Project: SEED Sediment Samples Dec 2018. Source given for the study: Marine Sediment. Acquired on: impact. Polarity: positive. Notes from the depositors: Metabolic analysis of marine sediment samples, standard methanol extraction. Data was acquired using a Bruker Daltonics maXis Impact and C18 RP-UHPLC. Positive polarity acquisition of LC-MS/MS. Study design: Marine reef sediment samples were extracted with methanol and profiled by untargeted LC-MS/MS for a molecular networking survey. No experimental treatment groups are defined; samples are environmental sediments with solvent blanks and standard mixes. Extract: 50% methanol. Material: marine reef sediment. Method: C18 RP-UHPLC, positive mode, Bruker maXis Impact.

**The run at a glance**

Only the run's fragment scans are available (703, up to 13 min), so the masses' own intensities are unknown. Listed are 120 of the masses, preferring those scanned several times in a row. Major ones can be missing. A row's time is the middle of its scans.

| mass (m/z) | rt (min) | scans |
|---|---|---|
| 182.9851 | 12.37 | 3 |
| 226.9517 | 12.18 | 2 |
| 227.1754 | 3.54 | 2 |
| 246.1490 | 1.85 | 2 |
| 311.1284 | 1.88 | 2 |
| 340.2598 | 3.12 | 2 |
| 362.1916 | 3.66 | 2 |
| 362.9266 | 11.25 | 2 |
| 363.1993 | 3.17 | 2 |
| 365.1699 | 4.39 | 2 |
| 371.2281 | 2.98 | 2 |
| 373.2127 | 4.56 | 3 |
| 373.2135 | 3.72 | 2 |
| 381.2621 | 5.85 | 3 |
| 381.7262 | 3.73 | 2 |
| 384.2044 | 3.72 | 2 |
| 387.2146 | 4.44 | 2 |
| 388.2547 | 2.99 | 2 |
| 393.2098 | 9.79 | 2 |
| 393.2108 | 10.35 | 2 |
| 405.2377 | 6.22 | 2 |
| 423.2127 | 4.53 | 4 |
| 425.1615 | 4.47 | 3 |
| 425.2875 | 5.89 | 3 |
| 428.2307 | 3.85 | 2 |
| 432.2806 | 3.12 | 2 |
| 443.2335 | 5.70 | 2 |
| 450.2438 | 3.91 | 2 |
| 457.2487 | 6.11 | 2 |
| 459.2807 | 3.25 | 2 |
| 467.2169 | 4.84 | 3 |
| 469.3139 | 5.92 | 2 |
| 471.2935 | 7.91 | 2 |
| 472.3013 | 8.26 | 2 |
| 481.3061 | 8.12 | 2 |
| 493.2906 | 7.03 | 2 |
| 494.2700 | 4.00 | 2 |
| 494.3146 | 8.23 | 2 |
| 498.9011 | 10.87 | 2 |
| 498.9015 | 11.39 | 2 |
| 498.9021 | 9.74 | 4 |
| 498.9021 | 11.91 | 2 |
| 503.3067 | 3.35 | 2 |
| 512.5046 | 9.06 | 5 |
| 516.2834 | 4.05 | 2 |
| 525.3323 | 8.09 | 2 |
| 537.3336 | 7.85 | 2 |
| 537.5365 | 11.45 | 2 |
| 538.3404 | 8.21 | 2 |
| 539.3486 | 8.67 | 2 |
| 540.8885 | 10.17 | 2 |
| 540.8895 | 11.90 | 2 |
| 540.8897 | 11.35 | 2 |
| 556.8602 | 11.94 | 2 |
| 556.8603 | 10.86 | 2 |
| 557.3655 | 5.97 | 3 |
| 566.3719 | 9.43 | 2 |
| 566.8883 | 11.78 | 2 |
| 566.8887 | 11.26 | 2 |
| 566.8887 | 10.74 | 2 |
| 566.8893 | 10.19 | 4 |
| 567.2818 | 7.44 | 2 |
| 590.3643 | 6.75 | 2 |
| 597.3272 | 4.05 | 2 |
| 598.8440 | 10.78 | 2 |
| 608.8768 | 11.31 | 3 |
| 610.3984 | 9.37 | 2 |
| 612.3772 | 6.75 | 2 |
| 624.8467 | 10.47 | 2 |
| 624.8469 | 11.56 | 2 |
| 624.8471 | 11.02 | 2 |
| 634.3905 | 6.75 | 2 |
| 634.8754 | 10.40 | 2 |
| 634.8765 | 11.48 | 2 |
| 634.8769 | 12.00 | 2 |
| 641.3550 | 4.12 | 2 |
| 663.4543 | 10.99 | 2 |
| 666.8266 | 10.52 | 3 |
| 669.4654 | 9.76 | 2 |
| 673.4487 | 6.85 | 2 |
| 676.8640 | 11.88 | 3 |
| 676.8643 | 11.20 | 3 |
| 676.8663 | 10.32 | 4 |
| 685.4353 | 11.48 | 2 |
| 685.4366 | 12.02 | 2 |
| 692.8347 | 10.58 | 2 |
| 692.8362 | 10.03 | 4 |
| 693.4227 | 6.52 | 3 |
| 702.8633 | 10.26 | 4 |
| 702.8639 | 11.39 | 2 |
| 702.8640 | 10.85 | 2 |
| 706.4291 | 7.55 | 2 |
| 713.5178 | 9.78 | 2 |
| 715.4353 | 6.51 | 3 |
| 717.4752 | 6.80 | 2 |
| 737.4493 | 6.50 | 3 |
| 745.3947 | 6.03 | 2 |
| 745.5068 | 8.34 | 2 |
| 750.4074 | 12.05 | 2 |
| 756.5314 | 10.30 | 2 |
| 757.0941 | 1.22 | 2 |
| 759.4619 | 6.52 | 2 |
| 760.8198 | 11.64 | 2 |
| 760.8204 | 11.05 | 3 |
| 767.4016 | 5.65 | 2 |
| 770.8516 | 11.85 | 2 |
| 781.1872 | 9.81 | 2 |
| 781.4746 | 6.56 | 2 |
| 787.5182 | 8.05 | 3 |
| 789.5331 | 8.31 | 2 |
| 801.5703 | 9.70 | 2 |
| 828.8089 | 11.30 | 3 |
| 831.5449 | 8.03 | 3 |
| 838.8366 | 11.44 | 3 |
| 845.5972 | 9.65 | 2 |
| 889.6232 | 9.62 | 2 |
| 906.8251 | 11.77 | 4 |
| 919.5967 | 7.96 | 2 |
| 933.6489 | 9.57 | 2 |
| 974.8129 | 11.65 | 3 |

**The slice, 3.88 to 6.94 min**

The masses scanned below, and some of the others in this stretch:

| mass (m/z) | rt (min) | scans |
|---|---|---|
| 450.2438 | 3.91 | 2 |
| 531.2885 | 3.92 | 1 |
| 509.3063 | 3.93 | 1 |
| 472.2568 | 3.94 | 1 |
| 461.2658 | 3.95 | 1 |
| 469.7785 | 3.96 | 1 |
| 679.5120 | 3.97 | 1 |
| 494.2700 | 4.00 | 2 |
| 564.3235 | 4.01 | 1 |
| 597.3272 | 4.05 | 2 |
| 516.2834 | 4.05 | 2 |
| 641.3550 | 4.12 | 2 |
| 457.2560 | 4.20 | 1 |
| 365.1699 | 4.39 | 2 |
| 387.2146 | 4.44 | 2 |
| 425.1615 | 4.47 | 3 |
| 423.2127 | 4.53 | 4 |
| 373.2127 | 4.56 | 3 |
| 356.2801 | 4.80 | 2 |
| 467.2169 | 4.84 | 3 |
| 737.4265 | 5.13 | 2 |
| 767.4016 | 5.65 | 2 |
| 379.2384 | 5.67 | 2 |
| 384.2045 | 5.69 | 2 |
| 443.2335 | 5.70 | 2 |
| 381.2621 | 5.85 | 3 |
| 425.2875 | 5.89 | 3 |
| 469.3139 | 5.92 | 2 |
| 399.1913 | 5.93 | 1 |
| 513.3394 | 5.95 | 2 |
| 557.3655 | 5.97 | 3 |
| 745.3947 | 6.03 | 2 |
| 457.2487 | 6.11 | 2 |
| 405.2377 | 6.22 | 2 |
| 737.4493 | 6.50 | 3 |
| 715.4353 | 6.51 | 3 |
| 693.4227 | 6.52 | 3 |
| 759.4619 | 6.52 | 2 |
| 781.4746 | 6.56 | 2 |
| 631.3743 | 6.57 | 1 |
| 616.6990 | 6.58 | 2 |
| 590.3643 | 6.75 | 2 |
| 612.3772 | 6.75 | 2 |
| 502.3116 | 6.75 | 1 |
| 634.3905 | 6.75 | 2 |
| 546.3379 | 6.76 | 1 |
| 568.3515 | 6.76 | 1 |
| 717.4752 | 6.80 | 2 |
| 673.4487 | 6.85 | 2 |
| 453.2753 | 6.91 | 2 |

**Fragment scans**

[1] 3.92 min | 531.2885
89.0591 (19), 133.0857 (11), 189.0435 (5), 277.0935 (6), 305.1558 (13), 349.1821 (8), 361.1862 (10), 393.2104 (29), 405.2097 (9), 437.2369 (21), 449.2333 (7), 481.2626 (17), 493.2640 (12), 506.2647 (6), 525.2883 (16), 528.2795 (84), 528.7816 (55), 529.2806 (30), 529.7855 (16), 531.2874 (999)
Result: Fragments with one fitting formula: 133.0857 C6H13O3+, 89.0591 C4H9O2+.

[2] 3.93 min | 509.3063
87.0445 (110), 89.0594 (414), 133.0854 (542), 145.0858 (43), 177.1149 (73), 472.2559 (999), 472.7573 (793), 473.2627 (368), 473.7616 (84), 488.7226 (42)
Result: Fragments with one fitting formula: 133.0854 C6H13O3+, 89.0594 C4H9O2+, 87.0445 C4H7O2+.

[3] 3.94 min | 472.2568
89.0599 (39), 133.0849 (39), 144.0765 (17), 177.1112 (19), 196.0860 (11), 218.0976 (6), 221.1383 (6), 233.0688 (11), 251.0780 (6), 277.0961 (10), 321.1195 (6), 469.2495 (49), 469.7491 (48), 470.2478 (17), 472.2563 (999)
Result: Fragments with one fitting formula: 144.0765 C5H10N3O2+, 89.0599 C4H9O2+.

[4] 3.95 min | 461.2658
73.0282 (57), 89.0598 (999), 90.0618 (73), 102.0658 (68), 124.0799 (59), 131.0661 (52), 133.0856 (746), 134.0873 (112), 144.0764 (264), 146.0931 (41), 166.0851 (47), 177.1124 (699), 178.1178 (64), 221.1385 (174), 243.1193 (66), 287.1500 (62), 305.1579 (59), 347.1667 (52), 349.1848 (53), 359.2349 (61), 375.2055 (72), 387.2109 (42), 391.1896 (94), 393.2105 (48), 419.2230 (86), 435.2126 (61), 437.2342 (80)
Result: Fragments with one fitting formula: 144.0764 C5H10N3O2+, 133.0856 C6H13O3+, 102.0658 C3H8N3O+, 89.0598 C4H9O2+, 73.0282 C3H5O2+.

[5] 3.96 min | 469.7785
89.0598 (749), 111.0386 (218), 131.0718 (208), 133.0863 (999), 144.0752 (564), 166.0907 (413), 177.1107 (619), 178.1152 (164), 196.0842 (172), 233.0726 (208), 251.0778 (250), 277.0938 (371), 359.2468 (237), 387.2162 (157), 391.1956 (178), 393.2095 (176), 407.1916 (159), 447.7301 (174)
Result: Fragments with one fitting formula: 133.0863 C6H13O3+, 89.0598 C4H9O2+.

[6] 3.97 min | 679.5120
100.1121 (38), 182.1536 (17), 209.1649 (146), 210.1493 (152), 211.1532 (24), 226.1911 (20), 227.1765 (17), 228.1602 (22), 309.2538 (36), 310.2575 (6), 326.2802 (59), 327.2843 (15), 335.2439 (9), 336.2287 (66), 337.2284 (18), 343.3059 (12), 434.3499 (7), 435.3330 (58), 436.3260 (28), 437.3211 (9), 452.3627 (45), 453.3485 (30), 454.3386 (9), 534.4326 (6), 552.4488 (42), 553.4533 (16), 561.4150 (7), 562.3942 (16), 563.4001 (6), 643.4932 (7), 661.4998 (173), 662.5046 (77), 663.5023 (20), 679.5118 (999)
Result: [M+H]+ of C36H66N6O6; best candidate, uncertain: O=C1CCCCC(=O)NCCCCCCNC(=O)CCCCC(=O)NCCCCCCNC(=O)CCCCC(=O)NCCCCCCN1. (p = 0.60).
Peak formulas, by exact mass: m/z 679.5118 precursor; m/z 661.4998 C36H65N6O5+; m/z 562.3942 C30H52N5O5+; m/z 552.4488 C30H58N5O4+; m/z 454.3386 C23H44N5O4+; m/z 452.3627 C31H48O2+•; m/z 436.3260 C23H42N5O3+; m/z 435.3330 C24H43N4O3+; m/z 343.3059 C18H39N4O2+; m/z 336.2287 C18H30N3O3+; m/z 335.2439 C18H31N4O2+; m/z 326.2802 C18H36N3O2+; m/z 309.2538 C18H33N2O2+; m/z 226.1911 C12H24N3O+; m/z 210.1493 C12H20NO2+; m/z 209.1649 C12H21N2O+; m/z 182.1536 C11H20NO+; m/z 100.1121 C6H14N+
Candidates for C36H66N6O6 [M+H]+, with the chance of each: O=C1CCCCC(=O)NCCCCCCNC(=O)CCCCC(=O)NCCCCCCNC(=O)CCCCC(=O)NCCCCCCN1 0.60; none of these 0.40

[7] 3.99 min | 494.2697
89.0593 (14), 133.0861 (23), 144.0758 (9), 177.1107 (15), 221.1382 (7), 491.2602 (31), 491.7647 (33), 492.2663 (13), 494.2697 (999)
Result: Fragments with one fitting formula: 133.0861 C6H13O3+, 89.0593 C4H9O2+.

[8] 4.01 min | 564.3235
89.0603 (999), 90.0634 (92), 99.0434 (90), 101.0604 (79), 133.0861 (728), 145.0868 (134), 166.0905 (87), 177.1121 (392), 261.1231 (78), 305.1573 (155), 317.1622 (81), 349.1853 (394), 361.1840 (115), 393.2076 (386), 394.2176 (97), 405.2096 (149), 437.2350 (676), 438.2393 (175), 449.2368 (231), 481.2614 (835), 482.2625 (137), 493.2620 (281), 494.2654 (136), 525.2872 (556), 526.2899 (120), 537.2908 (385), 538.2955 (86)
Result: Ion formula probably C23H50NO14+. This spectrum alone may not be enough to confirm it.

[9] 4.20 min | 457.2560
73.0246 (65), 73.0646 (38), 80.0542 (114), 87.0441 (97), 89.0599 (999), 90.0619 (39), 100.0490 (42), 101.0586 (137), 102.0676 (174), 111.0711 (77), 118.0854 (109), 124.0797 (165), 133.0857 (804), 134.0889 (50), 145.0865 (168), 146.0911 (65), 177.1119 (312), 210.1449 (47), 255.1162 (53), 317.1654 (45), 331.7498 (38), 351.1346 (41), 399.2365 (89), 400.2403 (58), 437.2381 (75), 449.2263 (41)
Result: Fragments with one fitting formula: 133.0857 C6H13O3+, 89.0599 C4H9O2+, 87.0441 C4H7O2+.

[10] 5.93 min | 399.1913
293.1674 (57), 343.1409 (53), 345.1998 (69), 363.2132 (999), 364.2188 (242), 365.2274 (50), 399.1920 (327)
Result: Ion C19H33ClNaO5+, likely [M+Na]+ of C19H33ClO5; structure open. (p = 0.81).
Peak formulas, by exact mass: m/z 399.1920 precursor; m/z 363.2132 C19H32NaO5+; m/z 293.1674 C18H26ClO+
Candidates for C19H33ClO5 [M+Na]+, with the chance of each: O=C(O)CCCCCCC1C(O)CC(O)C1C(O)=CCCCCCCl 0.07; O=C(O)CCCCCCC1C(O)CC(O)C1C=CC(O)CCCCCl 0.04; none of these 0.89

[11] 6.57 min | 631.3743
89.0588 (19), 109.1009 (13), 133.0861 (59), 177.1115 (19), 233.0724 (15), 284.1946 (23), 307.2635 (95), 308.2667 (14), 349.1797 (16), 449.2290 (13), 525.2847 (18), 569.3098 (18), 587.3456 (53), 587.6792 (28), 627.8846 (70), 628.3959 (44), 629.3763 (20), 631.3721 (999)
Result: Fragments with one fitting formula: 133.0861 C6H13O3+, 109.1009 C8H13+.

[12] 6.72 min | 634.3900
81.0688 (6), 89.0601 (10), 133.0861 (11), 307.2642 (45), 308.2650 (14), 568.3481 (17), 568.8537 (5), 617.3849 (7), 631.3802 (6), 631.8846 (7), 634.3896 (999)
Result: Fragments with one fitting formula: 133.0861 C6H13O3+, 89.0601 C4H9O2+.

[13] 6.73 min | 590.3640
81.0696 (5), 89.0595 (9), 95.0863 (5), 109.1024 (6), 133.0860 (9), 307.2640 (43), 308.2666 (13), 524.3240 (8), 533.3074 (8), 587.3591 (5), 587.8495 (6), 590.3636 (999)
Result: Fragments with one fitting formula: 133.0860 C6H13O3+, 89.0595 C4H9O2+, 81.0696 C6H9+.

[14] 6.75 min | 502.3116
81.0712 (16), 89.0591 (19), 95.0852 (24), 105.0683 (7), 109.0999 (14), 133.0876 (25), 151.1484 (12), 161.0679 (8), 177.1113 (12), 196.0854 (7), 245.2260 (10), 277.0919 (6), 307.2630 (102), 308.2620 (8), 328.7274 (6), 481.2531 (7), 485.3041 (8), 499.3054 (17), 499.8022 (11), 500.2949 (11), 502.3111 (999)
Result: Fragments with one fitting formula: 151.1484 C11H19+, 95.0852 C7H11+, 89.0591 C4H9O2+.

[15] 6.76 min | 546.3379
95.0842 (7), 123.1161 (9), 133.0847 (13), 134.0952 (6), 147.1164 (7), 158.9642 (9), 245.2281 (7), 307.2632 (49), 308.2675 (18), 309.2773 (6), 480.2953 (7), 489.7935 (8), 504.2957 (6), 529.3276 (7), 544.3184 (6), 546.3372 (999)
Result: Fragments with one fitting formula: 147.1164 C11H15+, 123.1161 C9H15+.

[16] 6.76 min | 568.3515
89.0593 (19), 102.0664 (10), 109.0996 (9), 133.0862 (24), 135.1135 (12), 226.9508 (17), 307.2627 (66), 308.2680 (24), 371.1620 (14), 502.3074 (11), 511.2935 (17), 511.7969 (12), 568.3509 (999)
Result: Fragments with one fitting formula: 133.0862 C6H13O3+, 102.0664 C3H8N3O+, 89.0593 C4H9O2+.

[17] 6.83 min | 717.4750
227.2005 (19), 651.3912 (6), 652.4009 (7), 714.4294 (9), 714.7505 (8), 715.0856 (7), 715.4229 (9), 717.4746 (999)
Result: Ion formula probably C44H66N2O4P+. A better scan would help confirm this.

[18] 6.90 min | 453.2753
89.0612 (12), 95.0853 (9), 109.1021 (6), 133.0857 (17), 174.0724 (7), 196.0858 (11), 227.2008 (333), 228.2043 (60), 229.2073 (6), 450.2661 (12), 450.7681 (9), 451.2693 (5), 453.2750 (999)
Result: [M+H]+ of C27H36N2O4; best candidate, uncertain: Repaglinide, CCOc1cc(CC(=O)NC(CC(C)C)c2ccccc2N2CCCCC2)ccc1C(=O)O. A better scan would help confirm this. (p = 0.56).
Peak formulas, by exact mass: m/z 227.2008 C14H27O2+
Candidates for C27H36N2O4 [M+H]+, with the chance of each: Repaglinide, CCOc1cc(CC(=O)NC(CC(C)C)c2ccccc2N2CCCCC2)ccc1C(=O)O 0.56; none of these 0.44

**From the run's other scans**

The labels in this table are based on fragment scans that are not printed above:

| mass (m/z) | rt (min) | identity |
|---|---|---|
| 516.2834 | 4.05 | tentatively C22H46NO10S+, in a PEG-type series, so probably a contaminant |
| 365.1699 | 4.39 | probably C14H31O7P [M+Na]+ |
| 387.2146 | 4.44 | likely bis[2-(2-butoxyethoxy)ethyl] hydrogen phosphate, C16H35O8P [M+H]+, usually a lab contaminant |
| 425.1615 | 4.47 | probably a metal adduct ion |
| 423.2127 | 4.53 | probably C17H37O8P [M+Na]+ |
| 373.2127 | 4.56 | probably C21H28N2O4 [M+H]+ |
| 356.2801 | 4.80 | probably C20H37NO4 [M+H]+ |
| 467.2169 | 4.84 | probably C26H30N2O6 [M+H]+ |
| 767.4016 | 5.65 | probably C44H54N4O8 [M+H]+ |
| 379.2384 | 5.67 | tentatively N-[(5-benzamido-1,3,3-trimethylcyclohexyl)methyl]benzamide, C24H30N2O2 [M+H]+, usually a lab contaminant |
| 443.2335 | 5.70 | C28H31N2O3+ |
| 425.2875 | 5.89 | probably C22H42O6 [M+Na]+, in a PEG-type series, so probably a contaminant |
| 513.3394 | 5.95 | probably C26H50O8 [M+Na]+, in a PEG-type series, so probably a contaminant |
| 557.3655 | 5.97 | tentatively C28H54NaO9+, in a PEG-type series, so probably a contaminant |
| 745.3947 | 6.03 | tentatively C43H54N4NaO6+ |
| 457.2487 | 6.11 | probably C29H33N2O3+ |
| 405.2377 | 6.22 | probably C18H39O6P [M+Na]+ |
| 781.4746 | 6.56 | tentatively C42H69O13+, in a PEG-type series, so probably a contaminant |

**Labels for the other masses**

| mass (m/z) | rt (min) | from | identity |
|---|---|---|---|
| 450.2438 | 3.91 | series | probably an ethoxylated polymer, one of a series 44.026 Da apart in neutral mass |
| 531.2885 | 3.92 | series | probably an ethoxylated polymer, one of a series 44.026 Da apart in neutral mass |
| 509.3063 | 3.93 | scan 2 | no label |
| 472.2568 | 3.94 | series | probably an ethoxylated polymer, one of a series 44.026 Da apart in neutral mass |
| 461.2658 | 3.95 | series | probably an ethoxylated polymer, one of a series 44.026 Da apart in neutral mass |
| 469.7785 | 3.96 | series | probably an ethoxylated polymer, one of a series 44.026 Da apart in neutral mass |
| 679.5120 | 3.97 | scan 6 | tentatively O=C1CCCCC(=O)NCCCCCCNC(=O)CCCCC(=O)NCCCCCCNC(=O)CCCCC(=O)NCCCCCCN1, C36H66N6O6 [M+H]+, usually a lab contaminant |
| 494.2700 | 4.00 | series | probably an ethoxylated polymer, one of a series 44.026 Da apart in neutral mass |
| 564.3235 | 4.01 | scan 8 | tentatively C23H50NO14+, in a PEG-type series, so probably a contaminant |
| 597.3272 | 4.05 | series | probably an ethoxylated polymer, one of a series 44.026 Da apart in neutral mass |
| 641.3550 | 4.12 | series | probably an ethoxylated polymer, one of a series 44.026 Da apart in neutral mass |
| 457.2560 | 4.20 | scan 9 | no label |
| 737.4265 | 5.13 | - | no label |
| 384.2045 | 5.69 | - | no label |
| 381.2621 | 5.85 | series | probably an ethoxylated polymer, one of a series 44.026 Da apart in neutral mass |
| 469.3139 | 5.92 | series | probably an ethoxylated polymer, one of a series 44.026 Da apart in neutral mass |
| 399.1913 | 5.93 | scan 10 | probably C19H33ClO5 [M+Na]+ |
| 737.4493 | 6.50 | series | probably an ethoxylated polymer, one of a series 44.026 Da apart in neutral mass |
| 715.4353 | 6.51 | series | probably an ethoxylated polymer, one of a series 44.026 Da apart in neutral mass |
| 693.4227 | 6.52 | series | probably an ethoxylated polymer, one of a series 44.026 Da apart in neutral mass |
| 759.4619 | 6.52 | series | probably an ethoxylated polymer, one of a series 44.026 Da apart in neutral mass |
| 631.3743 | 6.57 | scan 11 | no label |
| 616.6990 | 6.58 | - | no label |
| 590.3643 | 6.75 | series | probably an ethoxylated polymer, one of a series 44.026 Da apart in neutral mass |
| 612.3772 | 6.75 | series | probably an ethoxylated polymer, one of a series 44.026 Da apart in neutral mass |
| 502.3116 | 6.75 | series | probably an ethoxylated polymer, one of a series 44.026 Da apart in neutral mass |
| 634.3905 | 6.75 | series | probably an ethoxylated polymer, one of a series 44.026 Da apart in neutral mass |
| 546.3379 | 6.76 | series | probably an ethoxylated polymer, one of a series 44.026 Da apart in neutral mass |
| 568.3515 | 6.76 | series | probably an ethoxylated polymer, one of a series 44.026 Da apart in neutral mass |
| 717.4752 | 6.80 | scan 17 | tentatively C44H66N2O4P+ |
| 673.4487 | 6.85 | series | probably an ethoxylated polymer, one of a series 44.026 Da apart in neutral mass |
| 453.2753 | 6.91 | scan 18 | tentatively Repaglinide, C27H36N2O4 [M+H]+ |